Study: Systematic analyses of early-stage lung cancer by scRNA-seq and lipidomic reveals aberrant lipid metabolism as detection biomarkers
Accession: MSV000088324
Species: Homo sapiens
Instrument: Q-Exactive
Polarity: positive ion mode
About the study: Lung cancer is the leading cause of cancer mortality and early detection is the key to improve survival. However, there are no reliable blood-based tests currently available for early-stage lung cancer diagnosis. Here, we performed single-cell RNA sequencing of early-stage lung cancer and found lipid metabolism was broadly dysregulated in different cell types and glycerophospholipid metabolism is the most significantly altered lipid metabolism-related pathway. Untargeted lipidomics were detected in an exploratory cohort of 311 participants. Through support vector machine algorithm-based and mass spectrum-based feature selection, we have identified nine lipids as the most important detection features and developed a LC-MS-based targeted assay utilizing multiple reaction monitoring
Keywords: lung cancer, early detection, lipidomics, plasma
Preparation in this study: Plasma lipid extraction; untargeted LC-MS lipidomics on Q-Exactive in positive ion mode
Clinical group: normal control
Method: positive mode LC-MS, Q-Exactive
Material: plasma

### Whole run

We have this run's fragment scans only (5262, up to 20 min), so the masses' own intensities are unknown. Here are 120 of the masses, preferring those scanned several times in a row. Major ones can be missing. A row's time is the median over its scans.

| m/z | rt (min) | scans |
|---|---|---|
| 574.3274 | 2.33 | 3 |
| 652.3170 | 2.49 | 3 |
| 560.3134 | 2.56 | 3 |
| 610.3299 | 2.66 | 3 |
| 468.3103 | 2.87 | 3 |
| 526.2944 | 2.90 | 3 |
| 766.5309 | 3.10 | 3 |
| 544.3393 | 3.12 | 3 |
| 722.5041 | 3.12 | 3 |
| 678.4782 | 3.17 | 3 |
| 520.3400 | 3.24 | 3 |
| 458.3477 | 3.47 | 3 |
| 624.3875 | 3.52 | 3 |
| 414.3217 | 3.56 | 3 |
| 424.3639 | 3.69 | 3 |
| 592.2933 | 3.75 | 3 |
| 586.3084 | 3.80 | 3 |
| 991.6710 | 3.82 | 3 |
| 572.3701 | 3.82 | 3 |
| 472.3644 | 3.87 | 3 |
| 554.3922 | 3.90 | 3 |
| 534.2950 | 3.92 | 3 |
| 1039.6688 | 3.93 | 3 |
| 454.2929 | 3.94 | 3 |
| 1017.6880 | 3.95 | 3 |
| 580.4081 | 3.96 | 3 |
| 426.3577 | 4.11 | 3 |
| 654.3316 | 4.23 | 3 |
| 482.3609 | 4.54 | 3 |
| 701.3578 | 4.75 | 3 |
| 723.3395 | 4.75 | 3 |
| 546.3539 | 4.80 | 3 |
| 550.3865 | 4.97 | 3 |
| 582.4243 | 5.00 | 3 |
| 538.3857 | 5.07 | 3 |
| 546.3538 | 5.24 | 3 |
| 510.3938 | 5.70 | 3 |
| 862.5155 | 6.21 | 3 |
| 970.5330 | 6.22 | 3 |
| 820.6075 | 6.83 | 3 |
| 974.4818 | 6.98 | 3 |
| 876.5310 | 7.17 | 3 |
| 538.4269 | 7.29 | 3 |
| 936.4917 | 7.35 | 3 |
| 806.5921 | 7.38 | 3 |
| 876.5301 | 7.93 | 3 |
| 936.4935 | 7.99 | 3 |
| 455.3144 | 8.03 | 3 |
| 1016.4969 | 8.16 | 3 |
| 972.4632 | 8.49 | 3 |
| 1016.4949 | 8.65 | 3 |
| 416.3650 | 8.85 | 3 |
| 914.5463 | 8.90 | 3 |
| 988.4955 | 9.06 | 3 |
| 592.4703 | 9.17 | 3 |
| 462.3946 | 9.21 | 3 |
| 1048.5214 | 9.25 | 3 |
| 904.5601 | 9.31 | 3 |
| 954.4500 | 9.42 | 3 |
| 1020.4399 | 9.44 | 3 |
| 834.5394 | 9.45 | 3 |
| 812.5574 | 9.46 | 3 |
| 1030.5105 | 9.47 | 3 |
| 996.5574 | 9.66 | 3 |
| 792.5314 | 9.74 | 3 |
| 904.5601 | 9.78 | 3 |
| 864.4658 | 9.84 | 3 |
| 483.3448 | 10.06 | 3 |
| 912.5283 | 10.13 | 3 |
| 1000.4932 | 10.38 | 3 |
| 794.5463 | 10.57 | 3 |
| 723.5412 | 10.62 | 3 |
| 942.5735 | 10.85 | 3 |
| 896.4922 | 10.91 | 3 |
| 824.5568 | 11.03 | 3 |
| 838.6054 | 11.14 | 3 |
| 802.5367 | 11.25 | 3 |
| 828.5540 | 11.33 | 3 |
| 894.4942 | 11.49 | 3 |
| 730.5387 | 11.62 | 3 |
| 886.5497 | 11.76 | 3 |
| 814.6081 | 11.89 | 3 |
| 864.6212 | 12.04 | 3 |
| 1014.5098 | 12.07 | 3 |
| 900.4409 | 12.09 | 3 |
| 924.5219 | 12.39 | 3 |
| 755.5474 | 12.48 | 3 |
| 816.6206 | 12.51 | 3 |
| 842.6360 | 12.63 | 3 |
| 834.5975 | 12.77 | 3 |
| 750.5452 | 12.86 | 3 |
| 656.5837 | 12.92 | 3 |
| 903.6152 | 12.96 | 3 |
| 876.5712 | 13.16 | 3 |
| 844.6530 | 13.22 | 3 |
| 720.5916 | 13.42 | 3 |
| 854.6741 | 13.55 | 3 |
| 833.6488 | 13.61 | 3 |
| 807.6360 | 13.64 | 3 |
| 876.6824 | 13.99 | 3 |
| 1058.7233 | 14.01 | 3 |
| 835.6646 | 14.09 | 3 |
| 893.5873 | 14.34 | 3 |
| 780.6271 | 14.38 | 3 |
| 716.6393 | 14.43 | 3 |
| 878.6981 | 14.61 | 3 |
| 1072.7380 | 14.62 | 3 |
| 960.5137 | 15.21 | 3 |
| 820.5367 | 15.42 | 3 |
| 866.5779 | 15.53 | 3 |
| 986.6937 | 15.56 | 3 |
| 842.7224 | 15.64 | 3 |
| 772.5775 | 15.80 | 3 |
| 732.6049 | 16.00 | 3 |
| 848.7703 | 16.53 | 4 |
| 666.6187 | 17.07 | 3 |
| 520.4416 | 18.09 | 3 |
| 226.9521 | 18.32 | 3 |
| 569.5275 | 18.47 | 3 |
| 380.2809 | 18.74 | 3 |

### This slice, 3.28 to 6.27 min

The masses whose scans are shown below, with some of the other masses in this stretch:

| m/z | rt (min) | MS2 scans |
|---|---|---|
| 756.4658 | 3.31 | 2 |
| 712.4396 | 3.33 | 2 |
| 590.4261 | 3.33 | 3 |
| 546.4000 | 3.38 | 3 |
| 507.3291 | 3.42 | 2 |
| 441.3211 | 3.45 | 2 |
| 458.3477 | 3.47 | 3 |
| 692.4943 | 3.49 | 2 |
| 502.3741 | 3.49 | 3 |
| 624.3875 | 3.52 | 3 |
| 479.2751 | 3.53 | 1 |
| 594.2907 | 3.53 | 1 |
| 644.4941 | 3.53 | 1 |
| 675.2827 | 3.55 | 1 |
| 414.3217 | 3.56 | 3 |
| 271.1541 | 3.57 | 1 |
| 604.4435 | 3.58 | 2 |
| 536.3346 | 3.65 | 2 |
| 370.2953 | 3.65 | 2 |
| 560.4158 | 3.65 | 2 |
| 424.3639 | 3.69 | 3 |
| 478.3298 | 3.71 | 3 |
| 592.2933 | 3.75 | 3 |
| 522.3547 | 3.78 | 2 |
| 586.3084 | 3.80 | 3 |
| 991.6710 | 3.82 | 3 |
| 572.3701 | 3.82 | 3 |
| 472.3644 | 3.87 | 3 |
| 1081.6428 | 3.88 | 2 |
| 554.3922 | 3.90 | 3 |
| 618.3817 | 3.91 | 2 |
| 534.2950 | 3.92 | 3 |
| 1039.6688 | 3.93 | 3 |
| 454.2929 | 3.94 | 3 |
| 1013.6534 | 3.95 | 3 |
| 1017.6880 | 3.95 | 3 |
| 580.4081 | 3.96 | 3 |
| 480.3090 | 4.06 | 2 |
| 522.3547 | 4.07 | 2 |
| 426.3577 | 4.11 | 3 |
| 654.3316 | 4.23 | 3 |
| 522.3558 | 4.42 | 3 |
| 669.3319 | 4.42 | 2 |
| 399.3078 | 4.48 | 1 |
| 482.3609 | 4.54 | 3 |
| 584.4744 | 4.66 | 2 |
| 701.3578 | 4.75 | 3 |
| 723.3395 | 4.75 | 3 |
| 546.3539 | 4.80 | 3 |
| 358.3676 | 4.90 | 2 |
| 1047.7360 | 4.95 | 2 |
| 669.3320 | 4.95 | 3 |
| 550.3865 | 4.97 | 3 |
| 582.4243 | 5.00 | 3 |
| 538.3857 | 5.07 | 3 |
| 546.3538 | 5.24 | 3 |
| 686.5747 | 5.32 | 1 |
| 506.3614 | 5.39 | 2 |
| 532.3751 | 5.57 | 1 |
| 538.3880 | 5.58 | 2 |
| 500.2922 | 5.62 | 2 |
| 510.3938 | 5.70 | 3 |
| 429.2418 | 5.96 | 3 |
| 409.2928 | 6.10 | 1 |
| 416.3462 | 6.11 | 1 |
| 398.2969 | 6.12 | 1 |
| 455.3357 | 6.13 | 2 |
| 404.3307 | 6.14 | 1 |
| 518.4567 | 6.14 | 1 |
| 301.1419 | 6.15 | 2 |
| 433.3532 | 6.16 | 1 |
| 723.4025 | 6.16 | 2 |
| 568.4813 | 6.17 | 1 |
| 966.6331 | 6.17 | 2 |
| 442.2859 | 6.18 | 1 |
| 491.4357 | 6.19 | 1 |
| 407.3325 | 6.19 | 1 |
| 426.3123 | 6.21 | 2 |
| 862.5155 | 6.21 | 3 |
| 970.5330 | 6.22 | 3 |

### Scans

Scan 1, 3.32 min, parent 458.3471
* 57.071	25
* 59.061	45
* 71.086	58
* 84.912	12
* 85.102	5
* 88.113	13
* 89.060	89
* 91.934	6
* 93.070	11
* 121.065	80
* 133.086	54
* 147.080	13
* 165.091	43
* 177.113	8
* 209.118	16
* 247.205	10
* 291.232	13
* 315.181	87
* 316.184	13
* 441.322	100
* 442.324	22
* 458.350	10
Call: Ion formula C25H48NO6+; adduct and structure open. Confidence 1.00. Likely class: Benzene and substituted derivatives.

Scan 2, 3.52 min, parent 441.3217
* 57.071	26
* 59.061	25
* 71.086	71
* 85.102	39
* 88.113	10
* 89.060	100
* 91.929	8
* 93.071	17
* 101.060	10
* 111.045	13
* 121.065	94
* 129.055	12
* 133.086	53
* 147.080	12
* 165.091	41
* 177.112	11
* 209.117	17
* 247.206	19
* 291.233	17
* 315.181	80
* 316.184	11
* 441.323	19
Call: Fragments: 315.181 C16H27O6+, 121.065 C8H9O+. [M+H]+ of C25H44O6; a weak lead is CCCCCCC(C)(C)c1ccc(OCCOCCOCCOCCOCCO)cc1 or something close to it. Confidence 0.51. Likely class: Benzene and substituted derivatives.
Structure candidates for C25H44O6 [M+H]+, most likely first:
- CCCCCCC(C)(C)c1ccc(OCCOCCOCCOCCOCCO)cc1 0.19
- CCCCCCCCCc1ccc(OCCOCCOCCOCCOCCO)cc1 0.13
- something else 0.68

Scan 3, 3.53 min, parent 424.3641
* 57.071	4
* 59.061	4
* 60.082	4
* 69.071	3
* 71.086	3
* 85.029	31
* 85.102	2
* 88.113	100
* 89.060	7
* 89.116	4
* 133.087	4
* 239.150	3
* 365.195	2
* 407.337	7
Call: Best ion formula, uncertain: C22H50NO6+. Confidence 0.84. Likely class: Organooxygen compounds. This scan alone may not settle the call.

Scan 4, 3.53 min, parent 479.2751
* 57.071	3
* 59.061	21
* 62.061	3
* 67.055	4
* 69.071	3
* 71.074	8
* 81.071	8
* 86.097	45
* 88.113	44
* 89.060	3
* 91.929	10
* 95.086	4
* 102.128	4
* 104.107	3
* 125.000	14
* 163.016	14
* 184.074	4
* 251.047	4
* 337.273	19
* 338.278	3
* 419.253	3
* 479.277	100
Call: Appears at about the same time as scan 2, and the two masses fit one molecule, C25H44O6, as [M+H]+ there and [M+K]+ here. Without that clue: By mass alone: 102.128 C6H16N+, 88.113 C5H14N+, 86.097 C5H12N+, 81.071 C6H9+, 59.061 C2H7N2+. Formula candidates: C25H39N2O7+, score 0.10.

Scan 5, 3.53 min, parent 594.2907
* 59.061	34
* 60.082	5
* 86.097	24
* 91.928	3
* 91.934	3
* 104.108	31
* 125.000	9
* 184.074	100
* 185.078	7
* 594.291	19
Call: By mass alone: 104.108 C5H14NO+, 86.097 C5H12N+, 59.061 C2H7N2+. Often a marker: 104.108 (choline); isomers are possible.

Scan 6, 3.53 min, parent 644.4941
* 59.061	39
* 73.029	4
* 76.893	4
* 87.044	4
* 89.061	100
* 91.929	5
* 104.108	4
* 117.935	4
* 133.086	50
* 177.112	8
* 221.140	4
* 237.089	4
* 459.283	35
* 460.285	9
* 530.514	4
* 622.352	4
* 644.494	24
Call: Assigned ions: 133.086 C6H13O3+, 89.061 C4H9O2+. Likely formula C32H66O11 ([M+NH4]+, ion C32H70NO11+). Confidence 0.86. Likely class: Organooxygen compounds.
Structure candidates for C32H66O11 [M+NH4]+, most likely first:
- CCCCCCCCCCCCOCCOCCOCCOCCOCCOCCOCCOCCOCCOCCO 0.37
- CC(C)CC(C)CC(CC(C)C)OCCOCCOCCOCCOCCOCCOCCOCCOCCOCCO 0.06
- CCCCCCCCCCC(C)OCCOCCOCCOCCOCCOCCOCCOCCOCCOCCO (in silico) 0.04
- something else 0.53

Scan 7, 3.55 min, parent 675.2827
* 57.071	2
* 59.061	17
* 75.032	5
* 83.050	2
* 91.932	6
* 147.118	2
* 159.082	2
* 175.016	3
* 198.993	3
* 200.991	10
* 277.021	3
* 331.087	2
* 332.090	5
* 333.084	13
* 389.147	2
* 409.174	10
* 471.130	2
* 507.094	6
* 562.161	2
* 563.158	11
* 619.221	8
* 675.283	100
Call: Mass differences fit C4H8 to 619.221. Likely formula C33H50O9P2 ([M+Na]+, ion C33H50NaO9P2+). This ion alone may not settle the call. Confidence 0.72.

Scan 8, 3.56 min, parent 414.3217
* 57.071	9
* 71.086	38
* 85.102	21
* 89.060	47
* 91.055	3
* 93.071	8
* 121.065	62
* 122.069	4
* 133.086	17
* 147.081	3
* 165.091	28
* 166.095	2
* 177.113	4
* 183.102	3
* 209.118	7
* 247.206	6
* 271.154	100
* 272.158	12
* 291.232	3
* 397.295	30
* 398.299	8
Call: Mass differences fit NH3 to 397.295. Fragments: 397.295 C23H41O5+, 271.154 C14H23O5+, 121.065 C8H9O+, 71.086 C5H11+. Likely formula C23H40O5 ([M+NH4]+, ion C23H44NO5+). Confidence 0.98.

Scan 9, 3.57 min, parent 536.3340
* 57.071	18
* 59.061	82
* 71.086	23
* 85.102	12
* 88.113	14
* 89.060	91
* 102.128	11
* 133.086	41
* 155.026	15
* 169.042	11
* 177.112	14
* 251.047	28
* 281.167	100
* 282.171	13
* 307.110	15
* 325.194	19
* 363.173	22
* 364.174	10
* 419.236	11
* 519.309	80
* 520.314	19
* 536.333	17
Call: Mass differences fit NH3 to 519.309. Best ion formula, uncertain: C24H52NNaO8P+. This ion alone may not settle the call. Confidence 0.76.

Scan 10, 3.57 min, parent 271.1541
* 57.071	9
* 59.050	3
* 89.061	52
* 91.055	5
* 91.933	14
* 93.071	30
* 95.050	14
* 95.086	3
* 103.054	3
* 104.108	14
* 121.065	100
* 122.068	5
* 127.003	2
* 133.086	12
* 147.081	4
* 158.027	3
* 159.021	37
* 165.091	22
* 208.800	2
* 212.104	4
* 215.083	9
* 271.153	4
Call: Assigned ions: 121.065 C8H9O+, 89.061 C4H9O2+. [M+H]+ of C14H22O5; best candidate, uncertain: 2-[2-[2-(2-phenoxyethoxy)ethoxy]ethoxy]ethanol, OCCOCCOCCOCCOc1ccccc1. Confidence 0.69. Likely class: Phenol ethers.
Structure candidates for C14H22O5 [M+H]+, most likely first:
- 2-[2-[2-(2-phenoxyethoxy)ethoxy]ethoxy]ethanol, OCCOCCOCCOCCOc1ccccc1 0.69
- something else 0.31

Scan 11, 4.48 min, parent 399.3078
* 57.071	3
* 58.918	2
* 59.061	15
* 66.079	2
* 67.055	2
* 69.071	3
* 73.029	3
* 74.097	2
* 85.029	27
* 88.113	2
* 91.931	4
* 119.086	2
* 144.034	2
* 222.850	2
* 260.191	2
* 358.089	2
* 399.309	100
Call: Likely formula C21H44O5 ([M+Na]+, ion C21H44NaO5+). Confidence 0.92. Likely class: Organooxygen compounds. This ion alone may not settle the call.

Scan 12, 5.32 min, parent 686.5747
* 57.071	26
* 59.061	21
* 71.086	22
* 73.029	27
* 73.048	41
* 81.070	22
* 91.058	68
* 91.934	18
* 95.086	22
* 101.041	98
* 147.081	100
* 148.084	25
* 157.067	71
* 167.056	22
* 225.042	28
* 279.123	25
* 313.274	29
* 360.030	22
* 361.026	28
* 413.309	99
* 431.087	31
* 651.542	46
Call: Peaks explained: 651.542 C43H71O4+, 413.309 C27H41O3+, 313.274 C19H37O3+, 157.067 C11H9O+, 147.081 C10H11O+, 73.029 C3H5O2+. Level 4: C43H76NO5+.

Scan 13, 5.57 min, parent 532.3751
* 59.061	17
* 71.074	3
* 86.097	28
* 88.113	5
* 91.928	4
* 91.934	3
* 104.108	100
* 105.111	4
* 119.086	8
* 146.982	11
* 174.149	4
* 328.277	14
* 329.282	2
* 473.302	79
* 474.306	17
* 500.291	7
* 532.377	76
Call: Fragment formulas: 473.302 C23H47NaO6P+, 146.982 C2H5NaO4P+, 104.108 C5H14NO+, 86.097 C5H12N+. C26H56NO6P, [M+Na]+: LPC O-18:0 or an isomer (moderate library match). Branching and the place of the chain on the backbone are not determined. Belongs to ether lysophosphatidylcholine.

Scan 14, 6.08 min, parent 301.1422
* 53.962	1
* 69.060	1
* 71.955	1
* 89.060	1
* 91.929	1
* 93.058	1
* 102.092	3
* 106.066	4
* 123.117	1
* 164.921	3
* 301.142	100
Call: By mass alone: 106.066 C7H8N+, 89.060 C4H9O2+. Often a marker: 89.060 (polyethylene glycol unit); isomers are possible.

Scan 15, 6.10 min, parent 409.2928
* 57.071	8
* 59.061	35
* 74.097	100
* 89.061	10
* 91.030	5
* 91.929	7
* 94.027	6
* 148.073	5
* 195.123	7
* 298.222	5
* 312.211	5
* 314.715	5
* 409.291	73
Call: By mass alone: 89.061 C4H9O2+, 74.097 C4H12N+, 59.061 C2H7N2+, 57.071 C4H9+.

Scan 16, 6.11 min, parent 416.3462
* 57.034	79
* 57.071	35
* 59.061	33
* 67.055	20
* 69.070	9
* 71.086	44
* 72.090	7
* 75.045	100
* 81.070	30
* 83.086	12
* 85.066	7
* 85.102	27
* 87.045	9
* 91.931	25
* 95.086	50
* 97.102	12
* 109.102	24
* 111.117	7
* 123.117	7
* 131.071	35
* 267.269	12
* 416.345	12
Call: By mass alone: 95.086 C7H11+, 75.045 C3H7O2+, 71.086 C5H11+, 57.071 C4H9+, 57.034 C3H5O+.

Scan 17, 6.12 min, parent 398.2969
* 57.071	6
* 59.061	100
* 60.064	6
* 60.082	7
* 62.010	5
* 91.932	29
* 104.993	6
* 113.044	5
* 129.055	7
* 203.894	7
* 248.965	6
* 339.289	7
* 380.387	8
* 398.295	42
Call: By mass alone: 60.082 C3H10N+, 59.061 C2H7N2+, 57.071 C4H9+.

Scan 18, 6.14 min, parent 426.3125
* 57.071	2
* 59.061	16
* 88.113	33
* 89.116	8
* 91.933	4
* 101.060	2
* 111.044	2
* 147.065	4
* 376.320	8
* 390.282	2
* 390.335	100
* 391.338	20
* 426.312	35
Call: By mass alone: 88.113 C5H14N+, 59.061 C2H7N2+.

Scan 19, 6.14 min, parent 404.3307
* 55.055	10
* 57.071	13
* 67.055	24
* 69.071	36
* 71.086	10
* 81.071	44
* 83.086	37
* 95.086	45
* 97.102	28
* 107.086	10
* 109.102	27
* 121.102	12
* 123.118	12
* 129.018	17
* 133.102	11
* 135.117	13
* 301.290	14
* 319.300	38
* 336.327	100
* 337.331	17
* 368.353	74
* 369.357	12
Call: Fragments: 368.353 C23H46NO2+, 336.327 C22H42NO+, 95.086 C7H11+, 81.071 C6H9+. Best ion formula, uncertain: C23H47ClNO2+. Confidence 0.52.

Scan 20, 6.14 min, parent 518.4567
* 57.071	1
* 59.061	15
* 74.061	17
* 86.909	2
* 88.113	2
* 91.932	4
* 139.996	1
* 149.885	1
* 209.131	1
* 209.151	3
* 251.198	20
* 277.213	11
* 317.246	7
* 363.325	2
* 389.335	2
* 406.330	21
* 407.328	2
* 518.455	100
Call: By mass alone: 88.113 C5H14N+, 74.061 C3H8NO+, 59.061 C2H7N2+, 57.071 C4H9+.

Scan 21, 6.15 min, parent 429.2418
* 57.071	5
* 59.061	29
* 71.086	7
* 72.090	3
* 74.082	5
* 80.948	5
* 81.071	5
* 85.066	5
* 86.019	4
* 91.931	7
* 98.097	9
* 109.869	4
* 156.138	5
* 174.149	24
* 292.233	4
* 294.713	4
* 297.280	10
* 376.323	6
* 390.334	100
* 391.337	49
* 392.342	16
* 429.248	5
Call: By mass alone: 98.097 C6H12N+, 71.086 C5H11+, 59.061 C2H7N2+, 57.071 C4H9+.

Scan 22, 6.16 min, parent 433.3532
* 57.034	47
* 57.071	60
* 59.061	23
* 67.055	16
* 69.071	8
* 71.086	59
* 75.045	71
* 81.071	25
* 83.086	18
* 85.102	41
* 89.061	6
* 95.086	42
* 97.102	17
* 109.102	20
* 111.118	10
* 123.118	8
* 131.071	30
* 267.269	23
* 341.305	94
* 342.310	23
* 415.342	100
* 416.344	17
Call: Assigned ions: 415.342 C24H47O5+, 341.305 C21H41O3+, 75.045 C3H7O2+, 57.071 C4H9+. [M+H]+ of C24H48O6; a weak lead is 3-(2,3-Dihydroxypropoxy)-2-hydroxypropyl stearate, CCCCCCCCCCCCCCCCCC(=O)OCC(O)COCC(O)CO or something close to it. Confidence 0.58. Likely class: Glycerolipids.

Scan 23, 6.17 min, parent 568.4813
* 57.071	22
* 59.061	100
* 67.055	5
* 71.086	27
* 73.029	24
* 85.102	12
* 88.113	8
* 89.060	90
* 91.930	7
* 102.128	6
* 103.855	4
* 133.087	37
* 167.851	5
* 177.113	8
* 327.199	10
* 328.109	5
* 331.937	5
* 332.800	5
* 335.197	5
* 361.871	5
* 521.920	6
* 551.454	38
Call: Assigned product ions: 551.454 C30H63O8+, 85.102 C6H13+, 73.029 C3H5O2+, 71.086 C5H11+, 67.055 C5H7+, 57.071 C4H9+. Best ion formula, uncertain: C30H66NO8+. Confidence 0.82.

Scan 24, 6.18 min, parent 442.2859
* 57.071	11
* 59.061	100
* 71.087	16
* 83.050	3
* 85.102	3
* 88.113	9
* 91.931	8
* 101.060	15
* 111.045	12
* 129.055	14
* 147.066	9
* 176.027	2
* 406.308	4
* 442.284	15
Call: By mass alone: 88.113 C5H14N+, 71.087 C5H11+, 59.061 C2H7N2+, 57.071 C4H9+.

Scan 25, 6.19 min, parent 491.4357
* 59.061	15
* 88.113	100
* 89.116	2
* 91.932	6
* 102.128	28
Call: Formula candidates: C34H55N2+, score 0.73. If C34H55N2+: assigned product ions: 102.128 C6H16N+, 88.113 C5H14N+.

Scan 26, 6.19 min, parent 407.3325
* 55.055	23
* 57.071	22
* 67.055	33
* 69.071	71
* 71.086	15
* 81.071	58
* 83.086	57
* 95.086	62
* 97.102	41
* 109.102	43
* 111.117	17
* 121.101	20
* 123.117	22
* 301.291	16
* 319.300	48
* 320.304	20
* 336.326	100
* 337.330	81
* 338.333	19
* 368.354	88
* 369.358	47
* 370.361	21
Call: By mass alone: 109.102 C8H13+, 95.086 C7H11+, 83.086 C6H11+, 81.071 C6H9+, 69.071 C5H9+.

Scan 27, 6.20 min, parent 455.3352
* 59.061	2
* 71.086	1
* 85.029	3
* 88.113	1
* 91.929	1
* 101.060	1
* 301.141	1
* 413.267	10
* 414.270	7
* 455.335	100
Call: Elutes with scan 22, and the two masses fit one molecule, C24H48O6, as [M+H]+ there and [M+Na]+ here. So this ion is probably C24H48NaO6+.

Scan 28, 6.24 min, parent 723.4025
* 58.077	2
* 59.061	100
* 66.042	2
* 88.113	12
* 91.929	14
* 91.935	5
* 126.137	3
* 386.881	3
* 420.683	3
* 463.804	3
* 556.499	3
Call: By mass alone: 88.113 C5H14N+, 59.061 C2H7N2+.

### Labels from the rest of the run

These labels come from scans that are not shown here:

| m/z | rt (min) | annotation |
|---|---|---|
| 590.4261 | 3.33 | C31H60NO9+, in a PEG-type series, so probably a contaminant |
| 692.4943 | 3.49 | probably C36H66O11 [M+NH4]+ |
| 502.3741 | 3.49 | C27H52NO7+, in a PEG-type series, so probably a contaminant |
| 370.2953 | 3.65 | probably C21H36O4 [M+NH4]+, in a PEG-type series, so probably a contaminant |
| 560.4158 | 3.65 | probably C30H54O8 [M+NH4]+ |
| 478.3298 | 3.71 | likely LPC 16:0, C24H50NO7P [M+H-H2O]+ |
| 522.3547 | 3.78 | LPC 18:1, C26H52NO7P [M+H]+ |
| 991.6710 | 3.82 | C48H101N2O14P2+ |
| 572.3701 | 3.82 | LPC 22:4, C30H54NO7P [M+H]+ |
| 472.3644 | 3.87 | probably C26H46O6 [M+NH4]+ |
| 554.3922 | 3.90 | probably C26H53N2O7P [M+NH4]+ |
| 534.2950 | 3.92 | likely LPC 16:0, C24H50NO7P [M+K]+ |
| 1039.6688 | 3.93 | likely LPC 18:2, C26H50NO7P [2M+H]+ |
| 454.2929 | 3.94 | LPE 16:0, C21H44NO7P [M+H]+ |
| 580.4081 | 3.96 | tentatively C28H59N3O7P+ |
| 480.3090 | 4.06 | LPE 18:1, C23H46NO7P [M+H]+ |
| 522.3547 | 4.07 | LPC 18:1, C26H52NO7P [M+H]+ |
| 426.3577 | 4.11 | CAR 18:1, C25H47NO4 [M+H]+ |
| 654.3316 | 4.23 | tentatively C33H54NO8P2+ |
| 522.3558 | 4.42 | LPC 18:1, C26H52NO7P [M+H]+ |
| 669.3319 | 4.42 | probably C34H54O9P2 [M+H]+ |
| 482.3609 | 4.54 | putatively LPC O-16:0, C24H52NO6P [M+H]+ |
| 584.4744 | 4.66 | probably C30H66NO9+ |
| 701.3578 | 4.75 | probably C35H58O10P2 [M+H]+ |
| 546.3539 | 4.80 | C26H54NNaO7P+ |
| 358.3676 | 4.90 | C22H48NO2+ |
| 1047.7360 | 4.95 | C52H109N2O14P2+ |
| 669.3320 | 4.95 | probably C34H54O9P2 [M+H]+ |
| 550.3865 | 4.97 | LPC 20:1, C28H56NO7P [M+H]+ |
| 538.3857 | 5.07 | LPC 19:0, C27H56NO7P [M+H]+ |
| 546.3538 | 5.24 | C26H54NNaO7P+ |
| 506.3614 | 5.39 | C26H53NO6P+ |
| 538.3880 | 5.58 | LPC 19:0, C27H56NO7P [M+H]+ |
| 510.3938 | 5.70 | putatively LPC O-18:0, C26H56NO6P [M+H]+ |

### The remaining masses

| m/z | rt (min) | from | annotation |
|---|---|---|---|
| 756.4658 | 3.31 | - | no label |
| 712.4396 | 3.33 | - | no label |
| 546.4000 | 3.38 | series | probably a PEG-type polymer or detergent, in a series with steps of C2H4O |
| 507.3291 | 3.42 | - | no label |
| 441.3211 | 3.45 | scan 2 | tentatively CCCCCCC(C)(C)c1ccc(OCCOCCOCCOCCOCCO)cc1 or an isomer, C25H44O6 [M+H]+, usually a lab contaminant |
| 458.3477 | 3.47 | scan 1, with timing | probably [M+NH4]+ of the molecule that gives 441.3211 (tentatively CCCCCCC(C)(C)c1ccc(OCCOCCOCCOCCOCCO)cc1 or an isomer), usually a lab contaminant |
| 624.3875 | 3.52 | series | probably a PEG-type polymer or detergent, in a series with steps of C2H4O |
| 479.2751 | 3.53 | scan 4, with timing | probably [M+K]+ of the molecule that gives 441.3211 (tentatively CCCCCCC(C)(C)c1ccc(OCCOCCOCCOCCOCCO)cc1 or an isomer), usually a lab contaminant |
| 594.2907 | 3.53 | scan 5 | no label |
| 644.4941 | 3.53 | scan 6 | probably C32H66O11 [M+NH4]+ |
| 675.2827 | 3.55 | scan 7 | probably C33H50O9P2 [M+Na]+ |
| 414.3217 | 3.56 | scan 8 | probably C23H40O5 [M+NH4]+, in a PEG-type series, so probably a contaminant |
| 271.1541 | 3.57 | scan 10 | tentatively 2-[2-[2-(2-phenoxyethoxy)ethoxy]ethoxy]ethanol, C14H22O5 [M+H]+, usually a lab contaminant |
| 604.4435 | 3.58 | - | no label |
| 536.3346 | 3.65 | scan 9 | tentatively C24H52NNaO8P+, in a PEG-type series, so probably a contaminant |
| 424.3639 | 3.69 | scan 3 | tentatively C22H50NO6+ |
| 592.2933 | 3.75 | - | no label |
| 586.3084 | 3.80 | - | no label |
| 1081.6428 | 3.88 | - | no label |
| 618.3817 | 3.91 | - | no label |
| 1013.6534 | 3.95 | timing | probably [2M+Na]+ of the molecule that gives 534.2950 (likely LPC 16:0) |
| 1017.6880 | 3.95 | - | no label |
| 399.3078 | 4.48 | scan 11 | probably C21H44O5 [M+Na]+ |
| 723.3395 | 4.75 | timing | probably [M+Na]+ of the molecule that gives 701.3578 (C35H58O10P2) |
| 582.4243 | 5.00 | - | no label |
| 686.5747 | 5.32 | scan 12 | C43H76NO5+ |
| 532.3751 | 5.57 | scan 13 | tentatively LPC O-18:0 or an isomer, C26H56NO6P [M+Na]+ |
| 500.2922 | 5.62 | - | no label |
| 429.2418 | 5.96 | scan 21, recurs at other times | no label (perhaps background, or a peak's tail) |
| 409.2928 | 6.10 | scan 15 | no label |
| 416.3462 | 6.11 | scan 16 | no label |
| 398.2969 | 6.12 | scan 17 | no label |
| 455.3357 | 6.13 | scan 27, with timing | probably [M+Na]+ of the molecule that gives 433.3532 (C24H48O6), usually a lab contaminant |
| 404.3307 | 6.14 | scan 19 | tentatively C23H47ClNO2+ |
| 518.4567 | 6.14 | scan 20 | no label |
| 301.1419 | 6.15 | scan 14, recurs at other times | no label (perhaps background, or a peak's tail) |
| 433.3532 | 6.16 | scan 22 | tentatively 3-(2,3-Dihydroxypropoxy)-2-hydroxypropyl stearate or an isomer, C24H48O6 [M+H]+, usually a lab contaminant |
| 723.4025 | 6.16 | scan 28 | no label |
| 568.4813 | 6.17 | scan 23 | tentatively C30H66NO8+ |
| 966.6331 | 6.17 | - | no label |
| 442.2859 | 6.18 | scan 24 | no label |
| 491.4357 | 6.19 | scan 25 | no label |
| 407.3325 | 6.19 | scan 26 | no label |
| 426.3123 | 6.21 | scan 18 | no label |
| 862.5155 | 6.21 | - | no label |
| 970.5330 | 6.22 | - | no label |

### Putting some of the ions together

- At 3.45 min, 3 masses probably come from one molecule, tentatively CCCCCCC(C)(C)c1ccc(OCCOCCOCCOCCOCCO)cc1 or an isomer (C25H44O6), usually a lab contaminant: 441.3211 [M+H]+, 458.3477 [M+NH4]+ and 479.2751 [M+K]+.
- At 3.92 min, 2 masses probably come from one molecule, likely LPC 16:0 (C24H50NO7P): 534.2950 [M+K]+ and 1013.6534 [2M+Na]+.
- At 4.75 min, 2 masses probably come from one molecule, C35H58O10P2: 701.3578 [M+H]+ and 723.3395 [M+Na]+.
- At 6.16 min, 2 masses probably come from one molecule, tentatively 3-(2,3-Dihydroxypropoxy)-2-hydroxypropyl stearate or an isomer (C24H48O6), usually a lab contaminant: 433.3532 [M+H]+ and 455.3357 [M+Na]+.